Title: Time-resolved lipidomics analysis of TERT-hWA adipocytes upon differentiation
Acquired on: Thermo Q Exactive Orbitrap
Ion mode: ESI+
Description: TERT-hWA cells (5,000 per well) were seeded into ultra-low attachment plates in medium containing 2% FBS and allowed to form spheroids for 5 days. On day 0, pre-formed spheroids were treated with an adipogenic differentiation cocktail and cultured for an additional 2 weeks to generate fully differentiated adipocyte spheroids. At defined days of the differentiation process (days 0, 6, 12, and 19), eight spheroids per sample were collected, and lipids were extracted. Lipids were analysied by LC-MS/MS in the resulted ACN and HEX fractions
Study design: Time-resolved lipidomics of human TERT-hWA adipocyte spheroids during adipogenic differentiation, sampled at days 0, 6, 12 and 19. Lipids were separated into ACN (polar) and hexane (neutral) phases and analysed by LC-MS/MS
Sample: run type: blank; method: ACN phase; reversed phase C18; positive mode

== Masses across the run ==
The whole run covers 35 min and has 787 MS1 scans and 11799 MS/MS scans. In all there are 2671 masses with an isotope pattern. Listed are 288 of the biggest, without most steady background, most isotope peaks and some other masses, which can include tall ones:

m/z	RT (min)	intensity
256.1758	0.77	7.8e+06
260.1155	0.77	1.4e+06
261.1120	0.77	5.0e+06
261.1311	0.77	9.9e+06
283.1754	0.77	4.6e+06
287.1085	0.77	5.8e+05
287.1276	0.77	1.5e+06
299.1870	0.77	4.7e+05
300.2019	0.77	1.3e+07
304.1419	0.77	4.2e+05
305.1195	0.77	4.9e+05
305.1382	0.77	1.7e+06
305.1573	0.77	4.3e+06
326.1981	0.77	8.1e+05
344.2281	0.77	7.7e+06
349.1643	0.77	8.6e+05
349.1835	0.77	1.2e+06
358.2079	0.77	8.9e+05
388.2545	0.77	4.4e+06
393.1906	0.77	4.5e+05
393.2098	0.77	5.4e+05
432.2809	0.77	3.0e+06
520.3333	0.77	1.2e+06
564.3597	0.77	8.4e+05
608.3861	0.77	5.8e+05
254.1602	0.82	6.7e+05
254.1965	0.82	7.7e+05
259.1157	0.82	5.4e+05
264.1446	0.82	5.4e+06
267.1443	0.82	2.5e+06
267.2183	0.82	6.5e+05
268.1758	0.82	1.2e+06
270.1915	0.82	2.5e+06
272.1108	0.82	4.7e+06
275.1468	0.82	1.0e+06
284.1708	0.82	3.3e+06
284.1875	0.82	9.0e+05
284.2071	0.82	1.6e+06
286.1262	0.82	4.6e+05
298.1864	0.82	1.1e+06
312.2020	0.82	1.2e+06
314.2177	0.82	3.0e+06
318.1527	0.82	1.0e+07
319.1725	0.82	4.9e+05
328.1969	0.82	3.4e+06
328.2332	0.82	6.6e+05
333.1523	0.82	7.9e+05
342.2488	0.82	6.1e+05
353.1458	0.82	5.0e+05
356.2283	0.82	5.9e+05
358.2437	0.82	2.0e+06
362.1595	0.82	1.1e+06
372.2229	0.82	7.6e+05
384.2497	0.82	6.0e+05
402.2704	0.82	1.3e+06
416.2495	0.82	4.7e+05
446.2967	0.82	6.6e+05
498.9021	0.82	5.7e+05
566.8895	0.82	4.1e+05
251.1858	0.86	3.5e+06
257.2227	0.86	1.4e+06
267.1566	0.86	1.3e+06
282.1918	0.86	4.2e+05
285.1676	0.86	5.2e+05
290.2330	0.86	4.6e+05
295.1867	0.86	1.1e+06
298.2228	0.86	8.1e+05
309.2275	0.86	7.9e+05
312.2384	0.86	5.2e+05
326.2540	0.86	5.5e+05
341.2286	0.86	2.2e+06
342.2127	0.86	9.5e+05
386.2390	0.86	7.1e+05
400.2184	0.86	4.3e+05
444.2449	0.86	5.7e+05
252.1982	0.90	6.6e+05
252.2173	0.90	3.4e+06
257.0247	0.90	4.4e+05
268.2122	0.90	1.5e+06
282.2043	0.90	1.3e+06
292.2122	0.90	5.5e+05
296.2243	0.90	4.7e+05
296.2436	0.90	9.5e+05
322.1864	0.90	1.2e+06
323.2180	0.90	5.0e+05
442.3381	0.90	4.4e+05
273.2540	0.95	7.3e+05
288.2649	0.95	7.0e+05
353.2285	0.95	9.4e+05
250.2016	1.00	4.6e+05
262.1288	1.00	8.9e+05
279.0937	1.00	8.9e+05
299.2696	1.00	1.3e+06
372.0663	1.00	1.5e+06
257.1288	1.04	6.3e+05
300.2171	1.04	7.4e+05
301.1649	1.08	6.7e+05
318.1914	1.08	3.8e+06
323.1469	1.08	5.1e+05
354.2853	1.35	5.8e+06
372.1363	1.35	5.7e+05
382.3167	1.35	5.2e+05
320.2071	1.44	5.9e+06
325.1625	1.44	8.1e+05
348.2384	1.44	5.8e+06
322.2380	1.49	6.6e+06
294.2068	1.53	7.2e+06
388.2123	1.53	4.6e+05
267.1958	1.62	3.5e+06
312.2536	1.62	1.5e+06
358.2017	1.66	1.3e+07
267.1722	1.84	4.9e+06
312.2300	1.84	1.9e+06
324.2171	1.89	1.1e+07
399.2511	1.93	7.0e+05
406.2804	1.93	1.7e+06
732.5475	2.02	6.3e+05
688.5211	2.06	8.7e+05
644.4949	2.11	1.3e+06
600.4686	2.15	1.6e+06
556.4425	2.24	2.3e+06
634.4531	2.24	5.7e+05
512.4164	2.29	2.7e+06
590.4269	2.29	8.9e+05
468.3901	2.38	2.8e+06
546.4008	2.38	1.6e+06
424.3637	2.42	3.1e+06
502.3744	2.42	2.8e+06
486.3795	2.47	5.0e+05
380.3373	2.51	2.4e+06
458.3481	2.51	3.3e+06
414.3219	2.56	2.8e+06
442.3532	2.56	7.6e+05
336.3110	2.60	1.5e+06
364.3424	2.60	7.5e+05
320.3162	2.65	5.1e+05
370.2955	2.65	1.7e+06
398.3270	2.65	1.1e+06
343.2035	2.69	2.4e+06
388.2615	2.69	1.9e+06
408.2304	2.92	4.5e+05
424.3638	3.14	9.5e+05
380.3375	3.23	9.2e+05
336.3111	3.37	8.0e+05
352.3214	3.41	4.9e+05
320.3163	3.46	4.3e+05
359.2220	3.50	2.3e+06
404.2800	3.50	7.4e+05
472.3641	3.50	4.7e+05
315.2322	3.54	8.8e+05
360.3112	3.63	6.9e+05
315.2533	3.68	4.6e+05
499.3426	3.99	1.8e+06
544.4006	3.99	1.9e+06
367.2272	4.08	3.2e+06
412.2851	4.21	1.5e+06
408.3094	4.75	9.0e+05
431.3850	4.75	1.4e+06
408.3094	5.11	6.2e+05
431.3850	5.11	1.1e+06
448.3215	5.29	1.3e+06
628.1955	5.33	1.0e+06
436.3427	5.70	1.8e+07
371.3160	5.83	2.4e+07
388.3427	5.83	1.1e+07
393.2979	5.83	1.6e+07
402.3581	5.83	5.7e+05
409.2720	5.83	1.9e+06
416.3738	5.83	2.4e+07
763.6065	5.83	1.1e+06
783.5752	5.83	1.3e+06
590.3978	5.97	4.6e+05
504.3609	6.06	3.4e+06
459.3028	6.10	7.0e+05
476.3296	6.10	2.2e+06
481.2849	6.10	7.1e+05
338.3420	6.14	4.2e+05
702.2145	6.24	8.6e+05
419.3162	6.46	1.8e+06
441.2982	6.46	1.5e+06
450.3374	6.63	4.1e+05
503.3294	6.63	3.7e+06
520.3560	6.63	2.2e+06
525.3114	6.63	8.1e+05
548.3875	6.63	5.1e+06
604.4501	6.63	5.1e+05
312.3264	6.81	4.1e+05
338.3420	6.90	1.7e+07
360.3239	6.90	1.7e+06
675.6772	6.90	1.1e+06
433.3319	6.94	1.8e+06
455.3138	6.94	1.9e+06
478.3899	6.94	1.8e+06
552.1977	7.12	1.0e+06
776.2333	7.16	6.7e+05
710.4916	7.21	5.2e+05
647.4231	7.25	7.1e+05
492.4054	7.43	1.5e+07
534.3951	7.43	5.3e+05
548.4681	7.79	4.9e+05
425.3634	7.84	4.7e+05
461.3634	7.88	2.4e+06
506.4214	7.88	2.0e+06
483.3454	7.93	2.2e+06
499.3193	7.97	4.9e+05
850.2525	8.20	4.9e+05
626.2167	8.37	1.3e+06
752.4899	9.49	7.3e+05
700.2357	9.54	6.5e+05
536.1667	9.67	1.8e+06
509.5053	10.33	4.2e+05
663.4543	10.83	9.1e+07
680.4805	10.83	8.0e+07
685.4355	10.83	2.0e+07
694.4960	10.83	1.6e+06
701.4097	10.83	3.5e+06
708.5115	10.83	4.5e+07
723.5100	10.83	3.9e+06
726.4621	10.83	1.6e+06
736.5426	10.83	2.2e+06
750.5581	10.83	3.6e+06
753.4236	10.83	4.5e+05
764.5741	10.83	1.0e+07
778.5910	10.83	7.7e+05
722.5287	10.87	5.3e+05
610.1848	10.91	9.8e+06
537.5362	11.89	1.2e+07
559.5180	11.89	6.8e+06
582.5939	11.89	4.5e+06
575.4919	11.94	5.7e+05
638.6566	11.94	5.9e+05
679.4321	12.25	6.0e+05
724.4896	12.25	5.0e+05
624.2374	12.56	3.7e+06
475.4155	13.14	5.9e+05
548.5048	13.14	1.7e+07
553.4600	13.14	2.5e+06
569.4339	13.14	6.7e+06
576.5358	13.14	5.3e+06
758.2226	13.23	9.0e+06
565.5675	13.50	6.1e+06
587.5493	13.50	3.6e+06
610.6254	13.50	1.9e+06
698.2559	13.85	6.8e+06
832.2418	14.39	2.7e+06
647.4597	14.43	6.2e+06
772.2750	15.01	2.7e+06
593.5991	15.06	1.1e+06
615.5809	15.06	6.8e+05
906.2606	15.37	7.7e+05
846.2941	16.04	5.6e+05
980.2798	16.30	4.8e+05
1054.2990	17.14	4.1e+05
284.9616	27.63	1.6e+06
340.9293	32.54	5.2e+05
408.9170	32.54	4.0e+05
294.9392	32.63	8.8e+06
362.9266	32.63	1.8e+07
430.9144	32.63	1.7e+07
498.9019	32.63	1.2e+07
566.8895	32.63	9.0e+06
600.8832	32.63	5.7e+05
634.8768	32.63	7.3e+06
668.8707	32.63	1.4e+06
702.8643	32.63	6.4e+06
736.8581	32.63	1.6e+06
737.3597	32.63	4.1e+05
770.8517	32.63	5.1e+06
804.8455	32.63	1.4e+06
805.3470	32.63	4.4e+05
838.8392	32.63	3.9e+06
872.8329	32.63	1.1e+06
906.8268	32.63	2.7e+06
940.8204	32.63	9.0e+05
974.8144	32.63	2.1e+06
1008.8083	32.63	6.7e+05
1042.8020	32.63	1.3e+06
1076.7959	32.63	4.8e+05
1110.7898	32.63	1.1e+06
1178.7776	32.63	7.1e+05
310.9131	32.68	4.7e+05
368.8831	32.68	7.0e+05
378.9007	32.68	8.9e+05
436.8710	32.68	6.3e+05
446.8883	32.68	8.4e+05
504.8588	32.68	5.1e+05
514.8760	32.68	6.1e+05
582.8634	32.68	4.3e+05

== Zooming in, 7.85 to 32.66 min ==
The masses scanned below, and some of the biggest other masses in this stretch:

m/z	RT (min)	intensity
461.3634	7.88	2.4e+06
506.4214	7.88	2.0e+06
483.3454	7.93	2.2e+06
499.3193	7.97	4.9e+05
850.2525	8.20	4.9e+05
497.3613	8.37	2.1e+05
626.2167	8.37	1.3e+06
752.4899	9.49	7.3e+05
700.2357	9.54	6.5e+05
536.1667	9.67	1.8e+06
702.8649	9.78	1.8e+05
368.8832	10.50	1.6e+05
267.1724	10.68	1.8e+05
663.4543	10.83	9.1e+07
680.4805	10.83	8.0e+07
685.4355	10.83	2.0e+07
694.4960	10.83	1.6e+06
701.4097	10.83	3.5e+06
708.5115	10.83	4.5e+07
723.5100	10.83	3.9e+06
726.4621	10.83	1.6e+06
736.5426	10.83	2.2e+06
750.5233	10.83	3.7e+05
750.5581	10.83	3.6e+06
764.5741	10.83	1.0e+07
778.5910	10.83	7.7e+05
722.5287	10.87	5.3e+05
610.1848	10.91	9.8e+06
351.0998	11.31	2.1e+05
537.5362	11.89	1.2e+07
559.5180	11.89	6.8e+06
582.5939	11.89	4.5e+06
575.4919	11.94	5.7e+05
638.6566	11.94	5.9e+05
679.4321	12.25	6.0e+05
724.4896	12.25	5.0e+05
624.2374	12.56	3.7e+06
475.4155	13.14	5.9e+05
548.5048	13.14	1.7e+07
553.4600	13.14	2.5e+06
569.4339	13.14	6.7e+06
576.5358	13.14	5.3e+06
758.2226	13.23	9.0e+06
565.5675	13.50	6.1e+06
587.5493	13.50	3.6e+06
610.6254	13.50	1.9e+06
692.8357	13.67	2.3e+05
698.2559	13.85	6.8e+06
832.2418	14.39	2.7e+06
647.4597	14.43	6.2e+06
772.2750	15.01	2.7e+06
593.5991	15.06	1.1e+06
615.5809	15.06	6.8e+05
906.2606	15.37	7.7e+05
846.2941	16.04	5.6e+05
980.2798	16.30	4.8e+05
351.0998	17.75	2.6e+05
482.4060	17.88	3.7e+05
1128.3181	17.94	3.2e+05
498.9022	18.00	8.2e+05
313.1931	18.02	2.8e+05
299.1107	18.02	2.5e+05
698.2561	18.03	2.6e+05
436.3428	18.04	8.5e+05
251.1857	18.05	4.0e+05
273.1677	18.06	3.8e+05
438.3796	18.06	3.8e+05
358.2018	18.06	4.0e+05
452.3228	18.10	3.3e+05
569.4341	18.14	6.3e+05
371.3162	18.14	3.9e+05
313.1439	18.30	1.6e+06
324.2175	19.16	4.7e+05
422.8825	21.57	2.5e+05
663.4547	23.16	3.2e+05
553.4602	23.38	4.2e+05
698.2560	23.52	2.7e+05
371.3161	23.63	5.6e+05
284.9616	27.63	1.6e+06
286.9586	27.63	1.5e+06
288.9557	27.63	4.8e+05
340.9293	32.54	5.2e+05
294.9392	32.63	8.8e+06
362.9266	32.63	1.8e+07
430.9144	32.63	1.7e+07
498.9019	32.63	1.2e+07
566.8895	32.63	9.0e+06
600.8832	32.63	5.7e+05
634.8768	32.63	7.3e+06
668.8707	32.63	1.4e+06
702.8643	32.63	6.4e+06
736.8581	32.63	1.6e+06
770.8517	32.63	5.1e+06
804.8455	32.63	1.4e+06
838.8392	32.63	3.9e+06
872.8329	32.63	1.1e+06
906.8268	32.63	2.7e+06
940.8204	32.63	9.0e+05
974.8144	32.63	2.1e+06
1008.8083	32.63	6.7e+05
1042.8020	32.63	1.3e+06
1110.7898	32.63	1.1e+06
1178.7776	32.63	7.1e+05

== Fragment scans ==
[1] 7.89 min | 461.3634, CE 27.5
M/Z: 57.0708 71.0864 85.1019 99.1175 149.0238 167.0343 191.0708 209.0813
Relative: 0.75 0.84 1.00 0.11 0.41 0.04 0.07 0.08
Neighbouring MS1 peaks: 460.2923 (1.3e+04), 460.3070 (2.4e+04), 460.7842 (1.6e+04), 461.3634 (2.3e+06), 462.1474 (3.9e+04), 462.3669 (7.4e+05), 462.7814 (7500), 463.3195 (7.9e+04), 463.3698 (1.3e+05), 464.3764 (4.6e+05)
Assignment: Tentatively CC(C)CCCCCCCCOC(=O)c1ccccc1C(=O)OCCCCCCCC(C)C or a related isomer (C29H48O4, [M+H]+). Likely class: Benzene and substituted derivatives.
Structure candidates for C29H48O4 [M+H]+, most likely first: CC(C)CCCCCCCCOC(=O)c1ccccc1C(=O)OCCCCCCCC(C)C (0.16) | 1-O-decyl 2-O-undecyl benzene-1,2-dicarboxylate, CCCCCCCCCCCOC(=O)c1ccccc1C(=O)OCCCCCCCCCC (0.08) | CC(C)CCCCCCCCCCOC(=O)c1ccccc1C(=O)OCCCCCC(C)C (0.05) | 1-O-decyl 2-O-(9-methyldecyl) benzene-1,2-dicarboxylate, CCCCCCCCCCOC(=O)c1ccccc1C(=O)OCCCCCCCCC(C)C (0.04) | 2-O-(8-methylnonyl) 1-O-undecyl benzene-1,2-dicarboxylate, CCCCCCCCCCCOC(=O)c1ccccc1C(=O)OCCCCCCCC(C)C (0.03) | something else (0.64)
Fragment ions: 209.0813 = C11H13O4+ | 191.0708 = C11H11O3+ | 149.0238 = C8H5O3+ | 99.1175 = C7H15+ | 85.1019 = C6H13+ | 71.0864 = C5H11+ | 57.0708 = C4H9+

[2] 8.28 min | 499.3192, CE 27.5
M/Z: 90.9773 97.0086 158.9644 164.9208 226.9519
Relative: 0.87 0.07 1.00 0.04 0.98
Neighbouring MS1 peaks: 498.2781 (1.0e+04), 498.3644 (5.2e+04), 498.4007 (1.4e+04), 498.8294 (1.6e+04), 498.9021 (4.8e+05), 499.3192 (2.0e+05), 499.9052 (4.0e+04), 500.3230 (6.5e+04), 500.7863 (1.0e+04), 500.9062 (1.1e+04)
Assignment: This mass peaks at the same time as that of scan 1, and the two masses fit one molecule, C29H48O4, as [M+H]+ there and [M+K]+ here. That would make the ion C29H48KO4+.

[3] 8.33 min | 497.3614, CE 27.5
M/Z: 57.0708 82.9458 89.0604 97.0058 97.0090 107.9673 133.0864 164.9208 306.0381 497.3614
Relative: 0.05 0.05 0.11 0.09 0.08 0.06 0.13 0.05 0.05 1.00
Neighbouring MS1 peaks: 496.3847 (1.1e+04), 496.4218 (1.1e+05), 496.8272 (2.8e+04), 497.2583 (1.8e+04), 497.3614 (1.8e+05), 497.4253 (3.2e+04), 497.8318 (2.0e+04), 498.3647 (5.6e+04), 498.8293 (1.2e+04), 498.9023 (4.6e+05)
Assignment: Ion formula C30H50NaO4+; adduct and structure open. Another ion of the same compound would help confirm this.
Fragment ions: 497.3614 = C30H50NaO4+ (precursor) | 57.0708 = C4H9+

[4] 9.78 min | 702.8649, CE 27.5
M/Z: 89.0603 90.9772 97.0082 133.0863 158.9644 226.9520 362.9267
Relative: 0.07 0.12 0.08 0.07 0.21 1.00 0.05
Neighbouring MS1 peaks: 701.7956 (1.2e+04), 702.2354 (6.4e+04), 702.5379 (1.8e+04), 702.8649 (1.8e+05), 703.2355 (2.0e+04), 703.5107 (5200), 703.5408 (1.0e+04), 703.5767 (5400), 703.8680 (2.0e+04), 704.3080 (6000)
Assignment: By mass alone: 133.0863 C6H13O3+, 89.0603 C4H9O2+.

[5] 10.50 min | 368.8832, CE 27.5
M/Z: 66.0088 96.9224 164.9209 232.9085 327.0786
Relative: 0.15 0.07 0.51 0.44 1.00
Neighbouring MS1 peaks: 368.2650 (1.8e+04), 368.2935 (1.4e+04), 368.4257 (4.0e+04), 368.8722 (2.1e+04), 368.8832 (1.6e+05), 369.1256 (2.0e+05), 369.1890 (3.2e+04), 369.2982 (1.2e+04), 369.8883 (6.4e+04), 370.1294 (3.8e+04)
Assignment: Likely inorganic or metal-containing ion. The spectrum may be mixed.

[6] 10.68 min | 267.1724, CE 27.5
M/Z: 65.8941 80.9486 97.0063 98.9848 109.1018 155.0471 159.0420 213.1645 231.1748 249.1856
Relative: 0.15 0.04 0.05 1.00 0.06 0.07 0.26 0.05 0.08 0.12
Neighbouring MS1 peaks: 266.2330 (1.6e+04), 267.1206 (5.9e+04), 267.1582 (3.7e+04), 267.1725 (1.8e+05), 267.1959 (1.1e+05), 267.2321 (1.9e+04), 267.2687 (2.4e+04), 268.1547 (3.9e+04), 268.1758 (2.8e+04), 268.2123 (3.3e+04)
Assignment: Ion formula probably C12H28O4P+. The spectrum may be mixed.
Structure candidates for C12H27O4P [M+H]+, most likely first: Tributyl phosphate, CCCCOP(=O)(OCCCC)OCCCC (0.34) | Triisobutyl phosphate, CC(C)COP(=O)(OCC(C)C)OCC(C)C (0.05) | something else (0.61)
Fragment ions: 155.0471 = C4H12O4P+ | 109.1018 = C8H13+ | 98.9848 = H4O4P+

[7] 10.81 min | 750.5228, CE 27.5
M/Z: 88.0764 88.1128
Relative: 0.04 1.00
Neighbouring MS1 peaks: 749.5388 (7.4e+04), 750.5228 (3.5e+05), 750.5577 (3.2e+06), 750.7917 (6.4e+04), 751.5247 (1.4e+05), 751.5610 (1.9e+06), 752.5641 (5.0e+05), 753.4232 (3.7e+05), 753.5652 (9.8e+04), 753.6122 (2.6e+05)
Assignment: By mass alone: 88.1128 C5H14N+. Formula candidates: C46H73NO5P+, score 0.15. The spectrum may be mixed.

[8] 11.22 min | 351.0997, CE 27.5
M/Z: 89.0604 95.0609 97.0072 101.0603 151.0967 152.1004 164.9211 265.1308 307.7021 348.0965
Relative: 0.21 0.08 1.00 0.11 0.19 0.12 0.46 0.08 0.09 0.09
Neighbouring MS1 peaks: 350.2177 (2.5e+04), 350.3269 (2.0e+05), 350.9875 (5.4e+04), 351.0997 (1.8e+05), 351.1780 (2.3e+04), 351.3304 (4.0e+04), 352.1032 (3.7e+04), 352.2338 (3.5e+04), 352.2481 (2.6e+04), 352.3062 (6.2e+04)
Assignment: Ion formula C19H20KO4+; adduct and structure open. Another ion of the same compound would help confirm this. Some main peaks are unassigned, so the spectrum may be mixed.

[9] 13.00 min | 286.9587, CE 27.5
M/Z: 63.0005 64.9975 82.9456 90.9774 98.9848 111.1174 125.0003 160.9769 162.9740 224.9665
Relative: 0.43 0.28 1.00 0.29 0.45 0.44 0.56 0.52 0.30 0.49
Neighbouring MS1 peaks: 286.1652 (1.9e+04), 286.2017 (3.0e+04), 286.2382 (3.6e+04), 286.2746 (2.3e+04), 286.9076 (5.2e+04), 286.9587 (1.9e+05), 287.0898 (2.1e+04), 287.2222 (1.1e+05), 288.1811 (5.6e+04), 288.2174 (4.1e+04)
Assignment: Ion formula C6H13Cl3O4P+; adduct and structure open. The selected precursor is its M+2 isotope peak. The spectrum may be mixed.

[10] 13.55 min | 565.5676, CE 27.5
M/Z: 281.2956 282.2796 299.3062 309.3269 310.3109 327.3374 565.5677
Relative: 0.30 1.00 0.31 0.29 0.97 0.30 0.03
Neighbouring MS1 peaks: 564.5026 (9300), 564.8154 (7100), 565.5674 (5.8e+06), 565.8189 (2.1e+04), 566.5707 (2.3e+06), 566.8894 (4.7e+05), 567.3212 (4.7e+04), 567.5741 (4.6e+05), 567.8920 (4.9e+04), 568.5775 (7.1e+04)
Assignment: Ion formula C36H73N2O2+; adduct and structure open.
Fragment ions: 565.5677 = C36H73N2O2+ (precursor) | 327.3374 = C20H43N2O+ | 310.3109 = C20H40NO+ | 309.3269 = C20H41N2+ | 299.3062 = C18H39N2O+ | 282.2796 = C18H36NO+ | 281.2956 = C18H37N2+

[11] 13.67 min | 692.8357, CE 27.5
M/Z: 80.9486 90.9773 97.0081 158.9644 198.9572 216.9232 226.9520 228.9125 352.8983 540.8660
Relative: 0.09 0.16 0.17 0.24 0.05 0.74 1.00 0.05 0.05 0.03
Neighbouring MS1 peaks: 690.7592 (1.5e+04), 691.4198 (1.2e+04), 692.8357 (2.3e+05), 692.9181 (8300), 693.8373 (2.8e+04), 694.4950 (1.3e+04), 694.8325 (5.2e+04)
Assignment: Likely inorganic or metal-containing ion.

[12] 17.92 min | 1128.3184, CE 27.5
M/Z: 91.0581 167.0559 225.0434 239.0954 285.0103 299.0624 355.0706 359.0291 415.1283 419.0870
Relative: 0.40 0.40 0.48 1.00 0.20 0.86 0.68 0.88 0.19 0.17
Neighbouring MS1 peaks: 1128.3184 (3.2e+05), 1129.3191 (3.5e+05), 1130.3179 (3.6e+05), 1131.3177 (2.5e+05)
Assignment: Likely siloxane background ion.

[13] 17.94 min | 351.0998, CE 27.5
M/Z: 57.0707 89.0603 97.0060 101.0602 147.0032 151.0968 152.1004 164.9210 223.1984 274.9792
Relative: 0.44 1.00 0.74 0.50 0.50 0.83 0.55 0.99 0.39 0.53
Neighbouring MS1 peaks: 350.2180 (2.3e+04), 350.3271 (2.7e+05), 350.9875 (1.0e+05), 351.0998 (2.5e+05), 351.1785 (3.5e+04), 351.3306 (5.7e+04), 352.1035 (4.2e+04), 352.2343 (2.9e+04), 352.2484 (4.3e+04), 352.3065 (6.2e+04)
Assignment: Ion formula C19H20KO4+; adduct and structure open. Another ion of the same compound would help confirm this.

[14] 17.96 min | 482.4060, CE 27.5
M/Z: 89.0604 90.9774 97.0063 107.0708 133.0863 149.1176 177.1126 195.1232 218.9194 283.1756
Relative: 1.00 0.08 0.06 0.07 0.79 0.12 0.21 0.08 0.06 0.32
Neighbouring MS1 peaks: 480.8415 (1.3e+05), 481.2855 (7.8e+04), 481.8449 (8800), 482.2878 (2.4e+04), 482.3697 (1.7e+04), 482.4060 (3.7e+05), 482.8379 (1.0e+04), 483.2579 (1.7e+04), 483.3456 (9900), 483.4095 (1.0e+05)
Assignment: C25H56NO7+; most likely C25H52O7 as [M+NH4]+. No structure assigned.
Structure candidates for C25H52O7 [M+NH4]+, most likely first: CCCCCCCCCCCCCOCCOCCOCCOCCOCCOCCO (0.27) | CCCCCCCCCCCC(C)OCCOCCOCCOCCOCCOCCO (in silico) (0.08) | something else (0.65)
Fragment ions: 283.1756 = C12H27O7+ | 195.1232 = C8H19O5+ | 149.1176 = C7H17O3+ | 107.0708 = C4H11O3+

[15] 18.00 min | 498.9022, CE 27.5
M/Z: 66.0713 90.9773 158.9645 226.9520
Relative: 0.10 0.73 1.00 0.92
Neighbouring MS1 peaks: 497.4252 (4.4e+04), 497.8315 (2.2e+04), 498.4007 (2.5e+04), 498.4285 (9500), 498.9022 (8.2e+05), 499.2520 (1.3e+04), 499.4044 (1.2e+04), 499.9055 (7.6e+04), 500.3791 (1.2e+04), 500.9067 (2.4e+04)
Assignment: Likely salt cluster ion.

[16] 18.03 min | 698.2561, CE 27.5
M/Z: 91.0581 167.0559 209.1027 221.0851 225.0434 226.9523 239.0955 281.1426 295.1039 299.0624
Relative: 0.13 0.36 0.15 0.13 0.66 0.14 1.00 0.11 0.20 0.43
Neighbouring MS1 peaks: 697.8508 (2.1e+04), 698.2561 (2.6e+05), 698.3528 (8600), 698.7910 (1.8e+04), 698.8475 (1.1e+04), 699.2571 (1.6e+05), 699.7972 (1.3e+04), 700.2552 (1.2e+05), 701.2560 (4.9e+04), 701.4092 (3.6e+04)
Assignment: Likely siloxane background ion.

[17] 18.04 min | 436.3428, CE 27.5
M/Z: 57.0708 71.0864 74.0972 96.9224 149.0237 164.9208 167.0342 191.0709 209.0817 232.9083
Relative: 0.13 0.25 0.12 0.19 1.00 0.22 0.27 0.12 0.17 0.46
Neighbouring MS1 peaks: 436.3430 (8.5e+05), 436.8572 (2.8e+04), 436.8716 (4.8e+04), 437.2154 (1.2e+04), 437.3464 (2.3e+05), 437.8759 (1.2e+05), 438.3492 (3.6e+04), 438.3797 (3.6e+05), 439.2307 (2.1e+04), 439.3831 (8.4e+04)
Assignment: Tentatively Diisononyl phthalate, CC(C)CCCCCCOC(=O)c1ccccc1C(=O)OCCCCCCC(C)C or a related isomer (C26H42O4, [M+NH4]+).
Structure candidates for C26H42O4 [M+NH4]+, most likely first: Diisononyl phthalate, CC(C)CCCCCCOC(=O)c1ccccc1C(=O)OCCCCCCC(C)C (0.26) | 3-O-pentadecyl 1-O-propyl benzene-1,3-dicarboxylate, CCCCCCCCCCCCCCCOC(=O)c1cccc(C(=O)OCCC)c1 (0.03) | Dinonyl phthalate, CCCCCCCCCOC(=O)c1ccccc1C(=O)OCCCCCCCCC (0.03) | Octyl decyl phthalate, CCCCCCCCCCOC(=O)c1ccccc1C(=O)OCCCCCCCC (0.03) | something else (0.65)
Fragment ions: 209.0817 = C11H13O4+ | 191.0709 = C11H11O3+ | 167.0342 = C8H7O4+ | 149.0237 = C8H5O3+ | 71.0864 = C5H11+ | 57.0708 = C4H9+

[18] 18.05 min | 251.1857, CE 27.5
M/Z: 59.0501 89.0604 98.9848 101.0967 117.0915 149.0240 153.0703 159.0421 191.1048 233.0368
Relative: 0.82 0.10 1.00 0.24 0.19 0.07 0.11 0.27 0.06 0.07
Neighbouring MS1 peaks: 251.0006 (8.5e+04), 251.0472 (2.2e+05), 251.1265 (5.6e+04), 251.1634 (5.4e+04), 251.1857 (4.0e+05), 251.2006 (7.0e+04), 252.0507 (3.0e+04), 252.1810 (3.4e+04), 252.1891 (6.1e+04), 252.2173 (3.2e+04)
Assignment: C12H27O5+; most likely C12H26O5 as [M+H]+. No structure assigned. The spectrum may be mixed.

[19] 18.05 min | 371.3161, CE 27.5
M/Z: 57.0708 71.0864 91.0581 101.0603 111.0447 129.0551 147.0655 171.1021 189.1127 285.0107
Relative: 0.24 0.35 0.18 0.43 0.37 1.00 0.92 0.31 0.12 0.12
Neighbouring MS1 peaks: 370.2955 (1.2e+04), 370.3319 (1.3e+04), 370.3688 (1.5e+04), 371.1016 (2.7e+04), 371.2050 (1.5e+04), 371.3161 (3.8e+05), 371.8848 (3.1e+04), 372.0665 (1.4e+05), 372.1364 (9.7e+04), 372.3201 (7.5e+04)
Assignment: [M+H]+ of C22H42O4, probably Di(2-ethylhexyl) adipate, CCCCC(CC)COC(=O)CCCCC(=O)OCC(CC)CCCC.
Structure candidates for C22H42O4 [M+H]+, most likely first: Di(2-ethylhexyl) adipate, CCCCC(CC)COC(=O)CCCCC(=O)OCC(CC)CCCC (0.86) | something else (0.14)
Fragment ions: 189.1127 = C9H17O4+ | 171.1021 = C9H15O3+ | 147.0655 = C6H11O4+ | 129.0551 = C6H9O3+ | 111.0447 = C6H7O2+ | 101.0603 = C5H9O2+ | 71.0864 = C5H11+ | 57.0708 = C4H9+ (piece *CCCC)

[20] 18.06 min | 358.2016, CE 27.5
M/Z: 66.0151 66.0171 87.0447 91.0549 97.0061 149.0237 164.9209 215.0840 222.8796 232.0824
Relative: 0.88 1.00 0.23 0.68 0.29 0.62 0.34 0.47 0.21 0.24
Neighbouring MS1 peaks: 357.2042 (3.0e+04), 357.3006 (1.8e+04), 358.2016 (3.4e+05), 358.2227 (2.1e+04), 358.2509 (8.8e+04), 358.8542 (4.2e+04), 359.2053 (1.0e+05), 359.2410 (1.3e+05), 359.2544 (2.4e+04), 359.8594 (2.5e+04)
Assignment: Ion formula probably C21H28NO4+. A better scan would help confirm this. Some main peaks are unassigned, so the spectrum may be mixed.

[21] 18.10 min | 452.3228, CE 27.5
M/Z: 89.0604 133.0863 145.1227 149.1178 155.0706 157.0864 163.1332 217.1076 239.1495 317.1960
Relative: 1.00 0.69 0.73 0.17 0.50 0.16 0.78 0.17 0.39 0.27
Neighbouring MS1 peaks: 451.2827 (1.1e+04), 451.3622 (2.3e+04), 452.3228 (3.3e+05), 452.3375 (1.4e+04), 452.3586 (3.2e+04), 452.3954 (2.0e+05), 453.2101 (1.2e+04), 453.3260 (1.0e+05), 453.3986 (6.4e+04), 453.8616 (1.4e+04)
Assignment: [M+NH4]+ of C22H42O8, probably Bis[2-(2-butoxyethoxy)ethyl] hexandioate, CCCCOCCOCCOC(=O)CCCCC(=O)OCCOCCOCCCC.
Structure candidates for C22H42O8 [M+NH4]+, most likely first: Bis[2-(2-butoxyethoxy)ethyl] hexandioate, CCCCOCCOCCOC(=O)CCCCC(=O)OCCOCCOCCCC (0.72) | something else (0.28)
Fragment ions: 239.1495 = C10H23O6+ | 217.1076 = C10H17O5+ | 163.1332 = C8H19O3+ (piece *OCCOCCOCCCC) | 157.0864 = C8H13O3+ | 155.0706 = C8H11O3+ | 149.1178 = C7H17O3+ | 145.1227 = C8H17O2+ (piece *CCOCCOCCCC) | 133.0863 = C6H13O3+ | 89.0604 = C4H9O2+

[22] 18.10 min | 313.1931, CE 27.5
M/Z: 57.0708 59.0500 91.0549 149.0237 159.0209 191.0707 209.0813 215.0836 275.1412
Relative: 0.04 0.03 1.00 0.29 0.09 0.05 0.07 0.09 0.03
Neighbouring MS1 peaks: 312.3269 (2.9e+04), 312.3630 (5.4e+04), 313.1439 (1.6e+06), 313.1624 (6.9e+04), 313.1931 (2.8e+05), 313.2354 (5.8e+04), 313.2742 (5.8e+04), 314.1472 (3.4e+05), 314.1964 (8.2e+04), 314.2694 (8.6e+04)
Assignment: By mass alone: 91.0549 C7H7+. Often a marker: 91.0549 (benzyl or tropylium); isomers are possible. Formula candidates: C17H30O3P+, score 0.34. The spectrum may be mixed.

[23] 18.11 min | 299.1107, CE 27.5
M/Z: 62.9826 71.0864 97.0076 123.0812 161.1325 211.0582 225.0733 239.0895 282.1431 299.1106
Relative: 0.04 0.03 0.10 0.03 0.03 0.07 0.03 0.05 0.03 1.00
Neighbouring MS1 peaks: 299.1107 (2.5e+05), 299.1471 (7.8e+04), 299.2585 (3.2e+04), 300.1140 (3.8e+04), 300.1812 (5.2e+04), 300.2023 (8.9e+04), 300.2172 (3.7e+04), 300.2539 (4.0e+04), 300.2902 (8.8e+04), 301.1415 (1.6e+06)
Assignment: Ion formula C12H20NaO7+; adduct and structure open. A better scan would help confirm this.

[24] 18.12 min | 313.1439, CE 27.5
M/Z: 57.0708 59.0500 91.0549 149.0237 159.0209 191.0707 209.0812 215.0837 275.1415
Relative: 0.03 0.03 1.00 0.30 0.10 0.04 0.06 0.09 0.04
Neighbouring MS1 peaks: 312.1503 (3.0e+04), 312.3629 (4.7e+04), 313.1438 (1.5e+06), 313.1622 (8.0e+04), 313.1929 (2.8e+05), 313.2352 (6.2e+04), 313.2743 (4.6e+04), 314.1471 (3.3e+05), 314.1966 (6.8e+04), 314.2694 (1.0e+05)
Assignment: Likely Benzyl butyl phthalate, CCCCOC(=O)c1ccccc1C(=O)OCc1ccccc1 or a close isomer (C19H20O4, [M+H]+).
Fragment ions: 209.0812 = C11H13O4+ | 149.0237 = C8H5O3+ | 91.0549 = C7H7+

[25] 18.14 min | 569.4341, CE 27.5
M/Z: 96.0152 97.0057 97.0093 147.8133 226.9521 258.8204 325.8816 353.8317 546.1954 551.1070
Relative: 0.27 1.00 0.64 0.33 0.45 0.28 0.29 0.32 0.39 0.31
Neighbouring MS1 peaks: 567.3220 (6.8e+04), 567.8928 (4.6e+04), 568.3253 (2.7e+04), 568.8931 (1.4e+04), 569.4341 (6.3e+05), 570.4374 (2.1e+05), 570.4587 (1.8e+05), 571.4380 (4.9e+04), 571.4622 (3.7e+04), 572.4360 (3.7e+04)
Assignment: Ion formula C35H62KO3+; adduct and structure open. Another ion of the same compound would help confirm this. Some main peaks are unassigned, so the spectrum may be mixed.

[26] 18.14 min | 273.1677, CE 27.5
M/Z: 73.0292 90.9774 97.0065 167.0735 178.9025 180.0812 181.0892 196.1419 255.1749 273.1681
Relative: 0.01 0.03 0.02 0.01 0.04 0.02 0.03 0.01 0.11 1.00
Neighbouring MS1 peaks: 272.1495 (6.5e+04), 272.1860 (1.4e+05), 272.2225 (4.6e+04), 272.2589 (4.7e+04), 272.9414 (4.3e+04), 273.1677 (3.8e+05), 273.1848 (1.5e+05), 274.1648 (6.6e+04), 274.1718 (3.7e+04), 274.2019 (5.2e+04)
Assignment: Ion formula C12H26NaO5+; adduct and structure open. Another ion of the same compound would help confirm this.

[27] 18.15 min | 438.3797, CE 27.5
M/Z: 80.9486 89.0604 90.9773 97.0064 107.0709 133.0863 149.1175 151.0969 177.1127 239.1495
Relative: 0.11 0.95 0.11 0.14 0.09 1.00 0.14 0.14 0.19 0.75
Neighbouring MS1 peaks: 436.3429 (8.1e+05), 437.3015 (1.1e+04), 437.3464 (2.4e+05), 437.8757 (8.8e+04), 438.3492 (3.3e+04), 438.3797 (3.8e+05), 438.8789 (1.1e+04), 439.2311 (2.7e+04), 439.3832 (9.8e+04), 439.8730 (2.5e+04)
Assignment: C23H52NO6+; most likely C23H48O6 as [M+NH4]+. No structure assigned. Likely class: Organooxygen compounds.
Structure candidates for C23H48O6 [M+NH4]+, most likely first: 2-[2-[2-[2-(2-tridecoxyethoxy)ethoxy]ethoxy]ethoxy]ethanol, CCCCCCCCCCCCCOCCOCCOCCOCCOCCO (0.13) | CCCCCCCCCCCC(C)OCCOCCOCCOCCOCCO (in silico) (0.08) | CCCCCCCC(CCCCC)OCCOCCOCCOCCOCCO (0.03) | something else (0.76)
Fragment ions: 239.1495 = C10H23O6+ | 151.0969 = C6H15O4+ | 149.1175 = C7H17O3+ | 107.0709 = C4H11O3+

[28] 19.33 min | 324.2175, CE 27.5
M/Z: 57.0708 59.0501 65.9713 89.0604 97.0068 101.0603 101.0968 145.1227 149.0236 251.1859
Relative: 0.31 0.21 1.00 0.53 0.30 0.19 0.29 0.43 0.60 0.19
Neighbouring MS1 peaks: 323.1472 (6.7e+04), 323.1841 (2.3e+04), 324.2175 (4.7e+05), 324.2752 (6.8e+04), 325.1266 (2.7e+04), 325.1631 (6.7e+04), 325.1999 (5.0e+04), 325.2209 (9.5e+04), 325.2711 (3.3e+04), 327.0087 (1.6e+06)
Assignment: C18H30NO4+; most likely C18H26O4 as [M+NH4]+. No structure assigned.
Fragment ions: 149.0236 = C8H5O3+ | 145.1227 = C8H17O2+ | 101.0968 = C6H13O+ | 101.0603 = C5H9O2+ | 59.0501 = C3H7O+ | 57.0708 = C4H9+

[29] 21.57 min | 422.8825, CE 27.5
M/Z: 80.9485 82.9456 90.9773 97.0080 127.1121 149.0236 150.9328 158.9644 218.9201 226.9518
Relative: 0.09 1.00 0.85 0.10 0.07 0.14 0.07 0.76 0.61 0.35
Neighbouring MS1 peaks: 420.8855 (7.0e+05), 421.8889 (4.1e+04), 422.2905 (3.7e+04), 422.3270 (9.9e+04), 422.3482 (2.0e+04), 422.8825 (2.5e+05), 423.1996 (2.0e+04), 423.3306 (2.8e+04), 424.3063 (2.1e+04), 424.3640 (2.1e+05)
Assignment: Likely inorganic or metal-containing ion.

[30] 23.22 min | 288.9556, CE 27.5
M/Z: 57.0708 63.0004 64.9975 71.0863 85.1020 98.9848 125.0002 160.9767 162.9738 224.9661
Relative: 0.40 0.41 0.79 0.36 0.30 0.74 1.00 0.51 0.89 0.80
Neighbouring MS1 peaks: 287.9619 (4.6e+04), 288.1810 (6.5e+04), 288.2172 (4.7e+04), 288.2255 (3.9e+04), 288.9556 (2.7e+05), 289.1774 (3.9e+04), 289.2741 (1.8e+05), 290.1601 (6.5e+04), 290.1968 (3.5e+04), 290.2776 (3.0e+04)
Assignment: Unassigned. The spectrum may be mixed.

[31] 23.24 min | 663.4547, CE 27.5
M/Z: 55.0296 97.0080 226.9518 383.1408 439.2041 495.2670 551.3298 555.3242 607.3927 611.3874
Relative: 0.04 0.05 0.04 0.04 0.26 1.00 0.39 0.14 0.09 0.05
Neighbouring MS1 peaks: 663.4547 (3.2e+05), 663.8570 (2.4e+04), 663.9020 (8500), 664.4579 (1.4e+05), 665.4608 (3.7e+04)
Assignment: [M+H]+ of C42H63O4P, probably Tris(2,4-di-tert-butylphenyl)phosphate, CC(C)(C)c1ccc(OP(=O)(Oc2ccc(C(C)(C)C)cc2C(C)(C)C)Oc2ccc(C(C)(C)C)cc2C(C)(C)C)c(C(C)(C)C)c1.
Structure candidates for C42H63O4P [M+H]+, most likely first: Tris(2,4-di-tert-butylphenyl)phosphate, CC(C)(C)c1ccc(OP(=O)(Oc2ccc(C(C)(C)C)cc2C(C)(C)C)Oc2ccc(C(C)(C)C)cc2C(C)(C)C)c(C(C)(C)C)c1 (0.77) | tris(3,5-ditert-butylphenyl) phosphate, CC(C)(C)c1cc(OP(=O)(Oc2cc(C(C)(C)C)cc(C(C)(C)C)c2)Oc2cc(C(C)(C)C)cc(C(C)(C)C)c2)cc(C(C)(C)C)c1 (0.04) | something else (0.19)
Fragment ions: 607.3927 = C38H56O4P+ loss of C4H8 | 551.3298 = C34H48O4P+ | 495.2670 = C30H40O4P+ | 439.2041 = C26H32O4P+ | 383.1408 = C22H24O4P+

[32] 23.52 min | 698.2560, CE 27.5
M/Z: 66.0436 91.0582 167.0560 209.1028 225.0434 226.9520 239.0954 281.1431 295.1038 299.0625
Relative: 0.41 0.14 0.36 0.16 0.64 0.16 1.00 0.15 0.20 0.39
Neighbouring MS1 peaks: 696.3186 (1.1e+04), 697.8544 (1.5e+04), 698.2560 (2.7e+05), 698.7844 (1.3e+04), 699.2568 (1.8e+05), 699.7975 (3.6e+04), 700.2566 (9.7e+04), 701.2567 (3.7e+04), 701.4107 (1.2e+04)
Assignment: Likely siloxane background ion.

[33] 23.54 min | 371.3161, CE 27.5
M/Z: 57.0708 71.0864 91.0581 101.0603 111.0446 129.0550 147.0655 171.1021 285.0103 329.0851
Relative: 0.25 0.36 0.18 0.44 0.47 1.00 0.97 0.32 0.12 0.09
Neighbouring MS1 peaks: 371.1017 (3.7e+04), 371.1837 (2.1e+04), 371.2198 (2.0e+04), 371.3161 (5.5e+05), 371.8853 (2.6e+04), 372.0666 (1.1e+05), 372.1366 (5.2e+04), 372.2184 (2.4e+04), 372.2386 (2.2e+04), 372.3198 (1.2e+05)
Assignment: [M+H]+ of C22H42O4, probably Di(2-ethylhexyl) adipate, CCCCC(CC)COC(=O)CCCCC(=O)OCC(CC)CCCC.
Structure candidates for C22H42O4 [M+H]+, most likely first: Di(2-ethylhexyl) adipate, CCCCC(CC)COC(=O)CCCCC(=O)OCC(CC)CCCC (0.85) | something else (0.15)
Fragment ions: 171.1021 = C9H15O3+ | 147.0655 = C6H11O4+ | 129.0550 = C6H9O3+ | 111.0446 = C6H7O2+ | 101.0603 = C5H9O2+ | 71.0864 = C5H11+ | 57.0708 = C4H9+ (piece *CCCC)

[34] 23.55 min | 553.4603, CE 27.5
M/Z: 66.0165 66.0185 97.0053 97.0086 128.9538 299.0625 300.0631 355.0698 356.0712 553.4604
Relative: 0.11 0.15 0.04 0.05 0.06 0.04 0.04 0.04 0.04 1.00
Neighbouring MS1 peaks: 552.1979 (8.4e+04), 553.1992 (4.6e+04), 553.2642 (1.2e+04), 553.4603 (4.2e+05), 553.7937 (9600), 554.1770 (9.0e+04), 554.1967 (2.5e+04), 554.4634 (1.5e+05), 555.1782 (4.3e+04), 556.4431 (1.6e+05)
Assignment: Ion formula C35H62NaO3+; adduct and structure open. Another ion of the same compound would help confirm this.

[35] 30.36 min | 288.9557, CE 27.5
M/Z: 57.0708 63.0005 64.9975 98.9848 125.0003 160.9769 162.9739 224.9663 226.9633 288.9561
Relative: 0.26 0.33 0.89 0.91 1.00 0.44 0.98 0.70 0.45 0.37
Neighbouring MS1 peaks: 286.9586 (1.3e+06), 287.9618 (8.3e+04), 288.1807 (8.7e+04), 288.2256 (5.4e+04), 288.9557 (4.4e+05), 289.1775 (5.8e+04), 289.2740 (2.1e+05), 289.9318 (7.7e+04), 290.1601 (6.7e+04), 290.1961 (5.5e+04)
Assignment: Unknown. The spectrum may be mixed.

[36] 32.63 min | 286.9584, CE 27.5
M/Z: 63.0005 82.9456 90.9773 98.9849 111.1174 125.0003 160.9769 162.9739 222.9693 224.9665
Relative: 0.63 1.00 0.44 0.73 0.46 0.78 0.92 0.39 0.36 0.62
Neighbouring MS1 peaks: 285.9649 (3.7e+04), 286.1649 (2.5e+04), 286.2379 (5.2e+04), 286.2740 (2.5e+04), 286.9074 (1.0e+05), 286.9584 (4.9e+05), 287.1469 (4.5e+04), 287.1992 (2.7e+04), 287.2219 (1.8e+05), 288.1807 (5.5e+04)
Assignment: [M+H]+ of C6H12Cl3O4P: Tris(2-chloroethyl) phosphate, O=P(OCCCl)(OCCCl)OCCCl. The selected precursor is its M+2 isotope peak.

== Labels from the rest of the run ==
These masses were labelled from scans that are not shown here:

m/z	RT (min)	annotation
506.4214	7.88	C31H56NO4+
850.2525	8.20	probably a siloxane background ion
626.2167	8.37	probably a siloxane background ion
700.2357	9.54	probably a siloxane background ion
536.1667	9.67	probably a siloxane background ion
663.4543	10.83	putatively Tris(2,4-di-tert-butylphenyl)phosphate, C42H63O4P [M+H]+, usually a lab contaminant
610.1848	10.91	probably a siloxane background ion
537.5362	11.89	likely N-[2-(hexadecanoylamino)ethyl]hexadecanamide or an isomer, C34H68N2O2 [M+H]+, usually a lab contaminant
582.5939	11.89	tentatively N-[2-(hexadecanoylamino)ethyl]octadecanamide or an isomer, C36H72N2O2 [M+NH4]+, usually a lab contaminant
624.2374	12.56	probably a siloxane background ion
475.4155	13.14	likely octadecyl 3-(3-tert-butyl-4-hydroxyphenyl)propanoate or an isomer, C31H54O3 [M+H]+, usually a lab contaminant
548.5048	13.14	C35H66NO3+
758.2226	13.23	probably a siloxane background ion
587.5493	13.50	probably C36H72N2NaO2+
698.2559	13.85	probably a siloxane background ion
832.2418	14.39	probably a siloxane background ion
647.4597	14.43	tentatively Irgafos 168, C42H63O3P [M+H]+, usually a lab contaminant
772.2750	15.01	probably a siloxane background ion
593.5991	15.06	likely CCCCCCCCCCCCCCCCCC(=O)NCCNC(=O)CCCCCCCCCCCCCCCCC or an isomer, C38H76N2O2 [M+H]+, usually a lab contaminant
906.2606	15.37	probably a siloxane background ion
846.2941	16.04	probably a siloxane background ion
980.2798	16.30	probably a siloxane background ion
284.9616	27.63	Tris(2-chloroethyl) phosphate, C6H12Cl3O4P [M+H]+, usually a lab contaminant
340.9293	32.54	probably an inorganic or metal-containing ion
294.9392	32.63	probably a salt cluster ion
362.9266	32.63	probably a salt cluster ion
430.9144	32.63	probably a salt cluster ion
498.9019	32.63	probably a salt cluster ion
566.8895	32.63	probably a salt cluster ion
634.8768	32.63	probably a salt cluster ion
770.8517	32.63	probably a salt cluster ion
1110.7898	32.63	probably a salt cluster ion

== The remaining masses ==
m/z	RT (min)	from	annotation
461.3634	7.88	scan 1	tentatively CC(C)CCCCCCCCOC(=O)c1ccccc1C(=O)OCCCCCCCC(C)C or an isomer, C29H48O4 [M+H]+, usually a lab contaminant
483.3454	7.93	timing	probably [M+Na]+ of the molecule that gives 461.3634 (C29H48O4), usually a lab contaminant
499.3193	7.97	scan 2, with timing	probably [M+K]+ of the molecule that gives 461.3634 (C29H48O4), usually a lab contaminant
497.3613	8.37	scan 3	probably C30H50NaO4+
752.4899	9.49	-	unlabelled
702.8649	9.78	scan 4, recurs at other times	unlabelled (perhaps background, or a peak's tail)
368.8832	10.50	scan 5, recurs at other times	probably an inorganic or metal-containing ion (perhaps background, or a peak's tail)
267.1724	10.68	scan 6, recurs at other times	tentatively C12H28O4P+ (the spectrum may be mixed) (perhaps background, or a peak's tail)
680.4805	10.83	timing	probably [M+NH4]+ of the molecule that gives 663.4543 (putatively Tris(2,4-di-tert-butylphenyl)phosphate), usually a lab contaminant
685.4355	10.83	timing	probably [M+Na]+ of the molecule that gives 663.4543 (putatively Tris(2,4-di-tert-butylphenyl)phosphate), usually a lab contaminant
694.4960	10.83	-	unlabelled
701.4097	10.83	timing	probably [M+K]+ of the molecule that gives 663.4543 (putatively Tris(2,4-di-tert-butylphenyl)phosphate), usually a lab contaminant
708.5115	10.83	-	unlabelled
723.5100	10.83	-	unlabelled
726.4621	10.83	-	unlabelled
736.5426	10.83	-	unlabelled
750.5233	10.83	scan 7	unlabelled
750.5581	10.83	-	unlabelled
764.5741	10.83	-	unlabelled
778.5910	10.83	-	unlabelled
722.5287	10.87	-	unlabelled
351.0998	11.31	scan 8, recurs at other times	probably C19H20KO4+ (the spectrum may be mixed) (perhaps background, or a peak's tail)
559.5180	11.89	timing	probably [M+Na]+ of the molecule that gives 537.5362 (likely N-[2-(hexadecanoylamino)ethyl]hexadecanamide or an isomer), usually a lab contaminant
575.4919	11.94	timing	probably [M+K]+ of the molecule that gives 537.5362 (likely N-[2-(hexadecanoylamino)ethyl]hexadecanamide or an isomer), usually a lab contaminant
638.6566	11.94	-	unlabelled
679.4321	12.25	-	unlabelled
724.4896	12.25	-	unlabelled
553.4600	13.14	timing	probably [M+Na]+ of the molecule that gives 548.5048 (C35H62O3)
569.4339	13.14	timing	probably [M+K]+ of the molecule that gives 548.5048 (C35H62O3)
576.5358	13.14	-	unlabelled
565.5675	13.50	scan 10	C36H73N2O2+
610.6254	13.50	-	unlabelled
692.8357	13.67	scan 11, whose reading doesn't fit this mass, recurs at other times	unlabelled (perhaps background, or a peak's tail)
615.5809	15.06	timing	probably [M+Na]+ of the molecule that gives 593.5991 (C38H76N2O2), usually a lab contaminant
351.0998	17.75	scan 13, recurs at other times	probably C19H20KO4+ (perhaps background, or a peak's tail)
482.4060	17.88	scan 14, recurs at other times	probably C25H52O7 [M+NH4]+ (perhaps background, or a peak's tail)
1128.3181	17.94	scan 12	probably a siloxane background ion
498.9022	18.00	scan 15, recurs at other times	probably a salt cluster ion (perhaps background, or a peak's tail)
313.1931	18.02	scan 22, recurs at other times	unlabelled (perhaps background, or a peak's tail)
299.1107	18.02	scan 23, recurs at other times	probably C12H20NaO7+ (perhaps background, or a peak's tail)
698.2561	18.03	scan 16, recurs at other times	probably a siloxane background ion (perhaps background, or a peak's tail)
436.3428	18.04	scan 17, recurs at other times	tentatively Diisononyl phthalate or an isomer, C26H42O4 [M+NH4]+, usually a lab contaminant (perhaps background, or a peak's tail)
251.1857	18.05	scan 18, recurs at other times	probably C12H26O5 [M+H]+ (the spectrum may be mixed) (perhaps background, or a peak's tail)
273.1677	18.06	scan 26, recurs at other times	probably C12H26NaO5+ (perhaps background, or a peak's tail)
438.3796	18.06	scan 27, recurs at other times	probably C23H48O6 [M+NH4]+ (perhaps background, or a peak's tail)
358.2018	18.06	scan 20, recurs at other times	tentatively C21H28NO4+ (the spectrum may be mixed) (perhaps background, or a peak's tail)
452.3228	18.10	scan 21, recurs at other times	likely Bis[2-(2-butoxyethoxy)ethyl] hexandioate, C22H42O8 [M+NH4]+, usually a lab contaminant (perhaps background, or a peak's tail)
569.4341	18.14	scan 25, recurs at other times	probably C35H62KO3+ (the spectrum may be mixed) (perhaps background, or a peak's tail)
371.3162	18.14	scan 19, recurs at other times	likely Di(2-ethylhexyl) adipate, C22H42O4 [M+H]+, usually a lab contaminant (perhaps background, or a peak's tail)
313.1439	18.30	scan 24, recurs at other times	likely Benzyl butyl phthalate or an isomer, C19H20O4 [M+H]+, usually a lab contaminant (perhaps background, or a peak's tail)
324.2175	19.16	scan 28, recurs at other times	probably C18H26O4 [M+NH4]+ (perhaps background, or a peak's tail)
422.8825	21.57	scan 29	probably an inorganic or metal-containing ion
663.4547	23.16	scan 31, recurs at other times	likely Tris(2,4-di-tert-butylphenyl)phosphate, C42H63O4P [M+H]+, usually a lab contaminant (perhaps background, or a peak's tail)
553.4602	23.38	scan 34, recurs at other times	probably C35H62NaO3+ (perhaps background, or a peak's tail)
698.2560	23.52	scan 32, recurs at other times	probably a siloxane background ion (perhaps background, or a peak's tail)
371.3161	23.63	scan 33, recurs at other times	likely Di(2-ethylhexyl) adipate, C22H42O4 [M+H]+, usually a lab contaminant (perhaps background, or a peak's tail)
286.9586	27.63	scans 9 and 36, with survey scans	probably an isotope peak of 284.9616
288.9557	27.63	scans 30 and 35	unlabelled
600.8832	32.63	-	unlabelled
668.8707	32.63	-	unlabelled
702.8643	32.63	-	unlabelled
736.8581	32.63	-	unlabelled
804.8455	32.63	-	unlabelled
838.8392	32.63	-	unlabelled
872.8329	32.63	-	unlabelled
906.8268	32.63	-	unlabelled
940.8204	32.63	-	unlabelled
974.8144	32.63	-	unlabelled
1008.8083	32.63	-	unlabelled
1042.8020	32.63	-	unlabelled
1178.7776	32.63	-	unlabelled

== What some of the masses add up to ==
- At 7.88 min, 3 masses probably come from one molecule, tentatively CC(C)CCCCCCCCOC(=O)c1ccccc1C(=O)OCCCCCCCC(C)C or an isomer (C29H48O4), usually a lab contaminant: 461.3634 [M+H]+, 483.3454 [M+Na]+ and 499.3193 [M+K]+.
- At 10.83 min, 4 masses probably come from one molecule, putatively Tris(2,4-di-tert-butylphenyl)phosphate (C42H63O4P), usually a lab contaminant: 663.4543 [M+H]+, 685.4355 [M+Na]+, 680.4805 [M+NH4]+ and 701.4097 [M+K]+.
- At 11.89 min, 3 masses probably come from one molecule, likely N-[2-(hexadecanoylamino)ethyl]hexadecanamide or an isomer (C34H68N2O2), usually a lab contaminant: 537.5362 [M+H]+, 559.5180 [M+Na]+ and 575.4919 [M+K]+.
- At 13.14 min, 3 masses probably come from one molecule, C35H62O3: 548.5048 [M+NH4]+, 553.4600 [M+Na]+ and 569.4339 [M+K]+.
- At 15.06 min, 2 masses probably come from one molecule, likely CCCCCCCCCCCCCCCCCC(=O)NCCNC(=O)CCCCCCCCCCCCCCCCC or an isomer (C38H76N2O2), usually a lab contaminant: 593.5991 [M+H]+ and 615.5809 [M+Na]+.